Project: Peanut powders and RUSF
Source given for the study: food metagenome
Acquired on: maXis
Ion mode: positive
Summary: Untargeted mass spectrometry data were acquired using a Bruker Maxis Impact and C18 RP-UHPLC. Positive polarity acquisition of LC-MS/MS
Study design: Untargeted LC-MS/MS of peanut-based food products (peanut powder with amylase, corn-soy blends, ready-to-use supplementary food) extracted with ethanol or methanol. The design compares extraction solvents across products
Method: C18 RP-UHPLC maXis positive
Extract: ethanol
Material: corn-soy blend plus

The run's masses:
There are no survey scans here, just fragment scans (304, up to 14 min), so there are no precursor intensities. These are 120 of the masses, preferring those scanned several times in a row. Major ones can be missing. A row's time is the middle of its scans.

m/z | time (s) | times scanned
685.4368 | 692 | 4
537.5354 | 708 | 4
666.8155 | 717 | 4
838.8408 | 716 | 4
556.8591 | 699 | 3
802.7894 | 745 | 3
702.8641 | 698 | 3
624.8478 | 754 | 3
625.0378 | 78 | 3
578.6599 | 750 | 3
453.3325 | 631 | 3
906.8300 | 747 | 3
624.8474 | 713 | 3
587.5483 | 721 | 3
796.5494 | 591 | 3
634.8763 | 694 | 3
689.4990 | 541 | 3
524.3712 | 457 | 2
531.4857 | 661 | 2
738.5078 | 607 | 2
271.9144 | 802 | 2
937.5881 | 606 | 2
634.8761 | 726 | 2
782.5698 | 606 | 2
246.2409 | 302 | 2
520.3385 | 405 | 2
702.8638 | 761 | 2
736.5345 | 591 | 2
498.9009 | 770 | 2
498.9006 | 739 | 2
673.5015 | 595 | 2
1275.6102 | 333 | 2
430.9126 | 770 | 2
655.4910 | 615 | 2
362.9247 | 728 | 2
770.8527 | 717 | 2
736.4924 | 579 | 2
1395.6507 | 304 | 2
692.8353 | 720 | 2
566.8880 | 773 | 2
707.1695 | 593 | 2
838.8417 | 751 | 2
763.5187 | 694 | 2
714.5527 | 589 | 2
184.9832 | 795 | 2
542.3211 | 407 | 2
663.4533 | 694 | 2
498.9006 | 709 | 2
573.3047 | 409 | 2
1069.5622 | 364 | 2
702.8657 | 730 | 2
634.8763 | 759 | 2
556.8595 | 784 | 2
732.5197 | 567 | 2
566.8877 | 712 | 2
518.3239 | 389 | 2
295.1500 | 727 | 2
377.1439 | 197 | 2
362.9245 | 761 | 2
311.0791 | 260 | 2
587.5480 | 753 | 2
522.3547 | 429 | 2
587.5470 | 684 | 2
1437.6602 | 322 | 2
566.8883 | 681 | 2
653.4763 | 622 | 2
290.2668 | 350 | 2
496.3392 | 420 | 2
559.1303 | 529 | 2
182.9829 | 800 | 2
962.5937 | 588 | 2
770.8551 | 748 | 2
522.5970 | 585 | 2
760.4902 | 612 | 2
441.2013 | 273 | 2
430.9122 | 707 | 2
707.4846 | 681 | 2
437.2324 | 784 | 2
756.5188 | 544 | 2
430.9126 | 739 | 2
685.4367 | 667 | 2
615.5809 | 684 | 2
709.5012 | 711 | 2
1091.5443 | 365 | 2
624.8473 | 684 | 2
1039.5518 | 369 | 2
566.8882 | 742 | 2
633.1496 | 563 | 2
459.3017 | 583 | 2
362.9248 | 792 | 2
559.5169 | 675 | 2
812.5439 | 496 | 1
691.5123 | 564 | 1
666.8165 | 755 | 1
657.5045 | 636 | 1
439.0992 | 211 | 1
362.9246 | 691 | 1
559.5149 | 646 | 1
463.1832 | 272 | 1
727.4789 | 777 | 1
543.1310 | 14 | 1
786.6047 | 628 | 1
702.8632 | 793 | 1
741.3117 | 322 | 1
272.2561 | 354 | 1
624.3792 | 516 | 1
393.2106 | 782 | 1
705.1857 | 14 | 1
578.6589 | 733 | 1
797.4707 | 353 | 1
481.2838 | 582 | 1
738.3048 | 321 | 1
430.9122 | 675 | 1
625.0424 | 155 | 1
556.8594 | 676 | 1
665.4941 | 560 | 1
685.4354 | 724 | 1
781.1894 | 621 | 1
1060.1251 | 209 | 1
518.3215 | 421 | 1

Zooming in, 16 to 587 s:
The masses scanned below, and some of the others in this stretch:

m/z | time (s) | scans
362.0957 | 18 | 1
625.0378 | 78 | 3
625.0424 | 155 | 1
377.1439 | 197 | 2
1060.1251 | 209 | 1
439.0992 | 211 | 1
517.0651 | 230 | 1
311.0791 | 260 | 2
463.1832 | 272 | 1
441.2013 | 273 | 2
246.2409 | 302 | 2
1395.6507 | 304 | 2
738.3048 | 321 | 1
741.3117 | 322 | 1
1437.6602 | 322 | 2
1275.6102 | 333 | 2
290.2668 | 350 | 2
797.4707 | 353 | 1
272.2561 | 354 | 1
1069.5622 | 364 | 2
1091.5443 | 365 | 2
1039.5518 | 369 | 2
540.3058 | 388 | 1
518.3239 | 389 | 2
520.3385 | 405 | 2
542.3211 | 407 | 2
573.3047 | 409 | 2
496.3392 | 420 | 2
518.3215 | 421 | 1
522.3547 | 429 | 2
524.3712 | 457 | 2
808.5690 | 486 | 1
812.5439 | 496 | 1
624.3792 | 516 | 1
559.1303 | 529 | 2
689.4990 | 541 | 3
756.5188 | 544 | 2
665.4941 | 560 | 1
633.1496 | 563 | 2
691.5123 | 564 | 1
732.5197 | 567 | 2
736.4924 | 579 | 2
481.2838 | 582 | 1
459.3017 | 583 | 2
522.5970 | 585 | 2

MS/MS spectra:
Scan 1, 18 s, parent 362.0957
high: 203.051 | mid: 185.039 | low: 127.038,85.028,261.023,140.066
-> Ranked ion formulas (unconfirmed): C20H16N3O2S+ 0.19. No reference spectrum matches.

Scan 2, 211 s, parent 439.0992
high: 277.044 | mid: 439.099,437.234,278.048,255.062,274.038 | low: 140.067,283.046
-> Neutral losses: C6H10O5 to 277.044. Likely formula C21H20O9 ([M+Na]+, ion C21H20NaO9+).
Chance of each structure for C21H20O9 [M+Na]+:
Daidzin, O=c1c(-c2ccc(O)cc2)coc2cc(OC3OC(CO)C(O)C(O)C3O)ccc12 (10%)
Cc1cc(O)c2c(c1)C(=O)c1cccc(OC3OC(CO)C(O)C(O)C3O)c1C2=O (4%)
O=c1cc(-c2ccccc2)oc2cc(OC3OC(CO)C(O)C(O)C3O)cc(O)c12 (4%)
other (82%)

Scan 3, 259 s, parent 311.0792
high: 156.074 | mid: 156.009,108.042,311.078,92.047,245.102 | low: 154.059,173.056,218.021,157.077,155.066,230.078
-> Assigned ions: 245.102 C12H13N4O2+, 156.074 C6H10N3O2+, 154.059 C6H8N3O2+. [M+H]+ of C12H14N4O4S, probably Sulfadimethoxine, COc1cc(NS(=O)(=O)c2ccc(N)cc2)nc(OC)n1. Likely class: Benzene and substituted derivatives.
Chance of each structure for C12H14N4O4S [M+H]+:
Sulfadimethoxine, COc1cc(NS(=O)(=O)c2ccc(N)cc2)nc(OC)n1 (79%)
sulphamoprine, COc1cc(OC)nc(NS(=O)(=O)c2ccc(N)cc2)n1 (9%)
Sulfadoxine, COc1ncnc(NS(=O)(=O)c2ccc(N)cc2)c1OC (5%)
other (7%)

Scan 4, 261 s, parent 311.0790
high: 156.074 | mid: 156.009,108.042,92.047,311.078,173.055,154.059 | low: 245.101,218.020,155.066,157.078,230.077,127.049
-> [M+H]+ of C12H14N4O4S, probably Sulfadimethoxine, COc1cc(NS(=O)(=O)c2ccc(N)cc2)nc(OC)n1. Likely class: Benzene and substituted derivatives.
Chance of each structure for C12H14N4O4S [M+H]+:
Sulfadimethoxine, COc1cc(NS(=O)(=O)c2ccc(N)cc2)nc(OC)n1 (79%)
sulphamoprine, COc1cc(OC)nc(NS(=O)(=O)c2ccc(N)cc2)n1 (9%)
Sulfadoxine, COc1ncnc(NS(=O)(=O)c2ccc(N)cc2)c1OC (5%)
other (7%)

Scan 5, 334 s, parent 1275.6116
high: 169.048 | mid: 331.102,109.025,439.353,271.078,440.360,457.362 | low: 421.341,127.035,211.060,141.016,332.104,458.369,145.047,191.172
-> Peaks explained: 331.102 C14H19O9+, 169.048 C8H9O4+. [M+H]+ of C61H94O28; probably Soyasaponin Af, CC(=O)OCC1OC(OC2C(O)COC(OC3C(O)C(C)(C)CC4C5=CCC6C7(C)CCC(OC8OC(C(=O)O)C(O)C(O)C8OC8OC(CO)C(O)C(O)C8O)C(C)(CO)C7CCC6(C)C5(C)CCC43C)C2O)C(OC(C)=O)C(OC(C)=O)C1OC(C)=O or a near isomer. Likely class: Organooxygen compounds.

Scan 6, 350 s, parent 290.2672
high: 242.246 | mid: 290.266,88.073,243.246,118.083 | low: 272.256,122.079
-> Fragments: 272.256 C16H34NO2+, 242.246 C15H32NO+, 122.079 C4H12NO3+. Likely formula C16H35NO3 ([M+H]+, ion C16H36NO3+). Likely class: Organonitrogen compounds.
Chance of each structure for C16H35NO3 [M+H]+:
N,N-bis(2-hydroxyethyl)dodecan-1-amine oxide, CCCCCCCCCCCC[N+]([O-])(CCO)CCO (46%)
other (54%)

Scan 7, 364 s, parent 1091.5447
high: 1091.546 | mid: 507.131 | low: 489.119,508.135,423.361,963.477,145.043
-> Tentatively Soyasaponin bg, CC1=C(O)C(=O)CC(OC2CC(C)(C)CC3C4=CCC5C6(C)CCC(OC7OC(C(=O)O)C(O)C(O)C7OC7OC(CO)C(O)C(O)C7OC7OC(C)C(O)C(O)C7O)C(C)(CO)C6CCC5(C)C4(C)CCC23C)O1 or a related isomer (C54H84O21, [M+Na]+).
Chance of each structure for C54H84O21 [M+Na]+:
Soyasaponin bg, CC1=C(O)C(=O)CC(OC2CC(C)(C)CC3C4=CCC5C6(C)CCC(OC7OC(C(=O)O)C(O)C(O)C7OC7OC(CO)C(O)C(O)C7OC7OC(C)C(O)C(O)C7O)C(C)(CO)C6CCC5(C)C4(C)CCC23C)O1 (37%)
other (63%)

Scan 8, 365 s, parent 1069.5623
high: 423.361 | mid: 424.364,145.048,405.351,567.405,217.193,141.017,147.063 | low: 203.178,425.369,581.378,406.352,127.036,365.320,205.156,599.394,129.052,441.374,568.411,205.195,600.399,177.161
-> Appears at about the same time as scan 7, and the two masses fit one molecule, C54H84O21, as [M+Na]+ there and [M+H]+ here. [M+H]+ of C54H84O21; probably Soyasaponin bg, CC1=C(O)C(=O)CC(OC2CC(C)(C)CC3C4=CCC5C6(C)CCC(OC7OC(C(=O)O)C(O)C(O)C7OC7OC(CO)C(O)C(O)C7OC7OC(C)C(O)C(O)C7O)C(C)(CO)C6CCC5(C)C4(C)CCC23C)O1 or a near isomer.

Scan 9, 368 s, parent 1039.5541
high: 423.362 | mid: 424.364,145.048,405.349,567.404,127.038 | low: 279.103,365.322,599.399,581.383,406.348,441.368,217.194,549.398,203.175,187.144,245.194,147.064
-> [M+H]+ of C53H82O20; probably 3-Rha(1-2)Ara(1-2)GluA-22-DDMP Soyasaponenol B (NMR), CC1=C(O)C(=O)CC(OC2CC(C)(C)CC3C4=CCC5C6(C)CCC(OC7OC(C(=O)O)C(O)C(O)C7OC7OCC(O)C(O)C7OC7OC(C)C(O)C(O)C7O)C(C)(CO)C6CCC5(C)C4(C)CCC23C)O1 or a near isomer.

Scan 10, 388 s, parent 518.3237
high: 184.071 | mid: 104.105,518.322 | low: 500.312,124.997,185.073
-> Likely formula C26H48NO7P ([M+H]+, ion C26H49NO7P+). Likely class: Glycerophospholipids.

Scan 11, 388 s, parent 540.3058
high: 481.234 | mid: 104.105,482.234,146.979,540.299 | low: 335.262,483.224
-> Elutes with scan 10, and together they fit one molecule, C26H48NO7P, as [M+H]+ there and [M+Na]+ here. So this ion is probably C26H48NNaO7P+.

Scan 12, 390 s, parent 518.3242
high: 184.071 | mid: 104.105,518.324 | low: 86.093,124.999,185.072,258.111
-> Likely formula C26H48NO7P ([M+H]+, ion C26H49NO7P+). Likely class: Glycerophospholipids.

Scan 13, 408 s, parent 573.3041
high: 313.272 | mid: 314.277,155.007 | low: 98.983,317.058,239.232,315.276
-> Likely the lipid LPI 16:0 (C25H49O12P, [M+H]+). Another ion of the same compound would help confirm this.

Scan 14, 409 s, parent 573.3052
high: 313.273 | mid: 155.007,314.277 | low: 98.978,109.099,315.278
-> Assigned ions: 313.273 C19H37O3+, 109.099 C8H13+. Likely the lipid LPI 16:0 (C25H49O12P, [M+H]+).

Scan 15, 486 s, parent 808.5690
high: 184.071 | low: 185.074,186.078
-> Likely formula C42H82NO11P ([M+H]+, ion C42H83NO11P+). Likely class: Glycerophospholipids.

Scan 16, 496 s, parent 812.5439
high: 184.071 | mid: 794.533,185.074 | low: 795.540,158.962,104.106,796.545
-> Neutral losses: H2O to 794.533. Assigned product ions: 794.533 C44H77NO9P+, 184.071 C5H15NO4P+, 104.106 C5H14NO+. Tentatively the lipid PC 36:5;O2 (C44H78NO10P, [M+H]+).

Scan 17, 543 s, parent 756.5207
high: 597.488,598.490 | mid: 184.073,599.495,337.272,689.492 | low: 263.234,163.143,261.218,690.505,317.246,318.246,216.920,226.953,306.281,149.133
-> Tentatively the lipid PE 36:4;O (C41H74NO9P, [M+H]+).

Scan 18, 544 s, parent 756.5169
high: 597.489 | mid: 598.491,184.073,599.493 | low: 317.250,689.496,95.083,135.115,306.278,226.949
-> Fragments: 317.250 C21H33O2+, 184.073 C5H15NO4P+, 135.115 C10H15+. Tentatively the lipid PE 36:4;O (C41H74NO9P, [M+H]+).

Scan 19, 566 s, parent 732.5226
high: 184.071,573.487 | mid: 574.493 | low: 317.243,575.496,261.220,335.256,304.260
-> Peaks explained: 573.487 C37H65O4+, 184.071 C5H15NO4P+. Ion formula probably C39H75NO9P+.

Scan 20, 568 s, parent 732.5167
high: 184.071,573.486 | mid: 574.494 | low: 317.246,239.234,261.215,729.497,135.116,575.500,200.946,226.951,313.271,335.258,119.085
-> Assigned ions: 574.494 C33H69NO4P+, 573.486 C37H65O4+, 317.246 C21H33O2+, 184.071 C5H15NO4P+. Ion formula probably C39H75NO9P+.

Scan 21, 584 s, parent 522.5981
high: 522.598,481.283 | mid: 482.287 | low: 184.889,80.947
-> Ion formula probably C36H76N+. This scan alone may not settle the call. Some main peaks are unassigned, so the spectrum may be mixed.

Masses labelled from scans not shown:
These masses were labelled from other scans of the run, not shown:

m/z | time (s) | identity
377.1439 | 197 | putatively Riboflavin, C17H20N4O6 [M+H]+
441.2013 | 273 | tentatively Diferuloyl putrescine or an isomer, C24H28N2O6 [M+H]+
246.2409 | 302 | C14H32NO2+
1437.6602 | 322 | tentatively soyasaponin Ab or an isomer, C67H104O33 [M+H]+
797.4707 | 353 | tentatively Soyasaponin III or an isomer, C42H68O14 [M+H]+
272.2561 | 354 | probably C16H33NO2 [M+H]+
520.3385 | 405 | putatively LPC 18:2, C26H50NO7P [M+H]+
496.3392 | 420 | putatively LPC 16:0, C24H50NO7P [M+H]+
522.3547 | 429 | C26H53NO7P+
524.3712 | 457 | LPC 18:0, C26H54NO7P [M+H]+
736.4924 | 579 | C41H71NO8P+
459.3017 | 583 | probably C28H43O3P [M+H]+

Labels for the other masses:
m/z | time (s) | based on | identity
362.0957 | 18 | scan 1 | unlabelled
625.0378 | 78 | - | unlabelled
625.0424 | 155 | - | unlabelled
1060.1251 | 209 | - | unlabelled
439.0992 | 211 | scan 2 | probably C21H20O9 [M+Na]+
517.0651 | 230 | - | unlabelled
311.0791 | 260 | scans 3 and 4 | likely Sulfadimethoxine, C12H14N4O4S [M+H]+, often an added standard
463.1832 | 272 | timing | probably [M+Na]+ of the molecule that gives 441.2013 (tentatively Diferuloyl putrescine or an isomer)
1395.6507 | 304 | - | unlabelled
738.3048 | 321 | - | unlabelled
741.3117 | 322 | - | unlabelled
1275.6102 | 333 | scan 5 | likely Soyasaponin Af or an isomer, C61H94O28 [M+H]+
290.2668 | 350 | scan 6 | probably C16H35NO3 [M+H]+
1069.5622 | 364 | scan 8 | likely Soyasaponin bg or an isomer, C54H84O21 [M+H]+
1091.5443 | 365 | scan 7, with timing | probably [M+Na]+ of the molecule that gives 1069.5622 (likely Soyasaponin bg or an isomer)
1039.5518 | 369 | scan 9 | likely 3-Rha(1-2)Ara(1-2)GluA-22-DDMP Soyasaponenol B (NMR) or an isomer, C53H82O20 [M+H]+
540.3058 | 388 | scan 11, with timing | probably [M+Na]+ of the molecule that gives 518.3239 (C26H48NO7P)
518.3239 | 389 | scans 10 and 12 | probably C26H48NO7P [M+H]+
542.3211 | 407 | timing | probably [M+Na]+ of the molecule that gives 520.3385 (putatively LPC 18:2)
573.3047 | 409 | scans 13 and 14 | likely LPI 16:0, C25H49O12P [M+H]+
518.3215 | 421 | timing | probably [M+Na]+ of the molecule that gives 496.3392 (putatively LPC 16:0)
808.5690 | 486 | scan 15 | probably C42H82NO11P [M+H]+
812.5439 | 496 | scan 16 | tentatively PC 36:5;O2, C44H78NO10P [M+H]+
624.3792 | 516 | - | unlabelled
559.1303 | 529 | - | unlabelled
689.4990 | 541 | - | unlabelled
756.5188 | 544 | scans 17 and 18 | tentatively PE 36:4;O, C41H74NO9P [M+H]+
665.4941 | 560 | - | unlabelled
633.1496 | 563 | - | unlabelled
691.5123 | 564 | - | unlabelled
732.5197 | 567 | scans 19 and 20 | tentatively C39H75NO9P+
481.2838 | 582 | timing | probably [M+Na]+ of the molecule that gives 459.3017 (C28H43O3P)
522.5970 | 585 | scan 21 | tentatively C36H76N+ (the spectrum may be mixed)

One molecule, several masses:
- At 273 s, 2 masses probably come from one molecule, tentatively Diferuloyl putrescine or an isomer (C24H28N2O6): 441.2013 [M+H]+ and 463.1832 [M+Na]+.
- At 364 s, 2 masses probably come from one molecule, likely Soyasaponin bg or an isomer (C54H84O21): 1069.5622 [M+H]+ and 1091.5443 [M+Na]+.
- At 389 s, 2 masses probably come from one molecule, C26H48NO7P: 518.3239 [M+H]+ and 540.3058 [M+Na]+.
- At 405 s, 2 masses probably come from one molecule, putatively LPC 18:2 (C26H50NO7P): 520.3385 [M+H]+ and 542.3211 [M+Na]+.
- At 420 s, 2 masses probably come from one molecule, putatively LPC 16:0 (C24H50NO7P): 496.3392 [M+H]+ and 518.3215 [M+Na]+.
- At 583 s, 2 masses probably come from one molecule, C28H43O3P: 459.3017 [M+H]+ and 481.2838 [M+Na]+.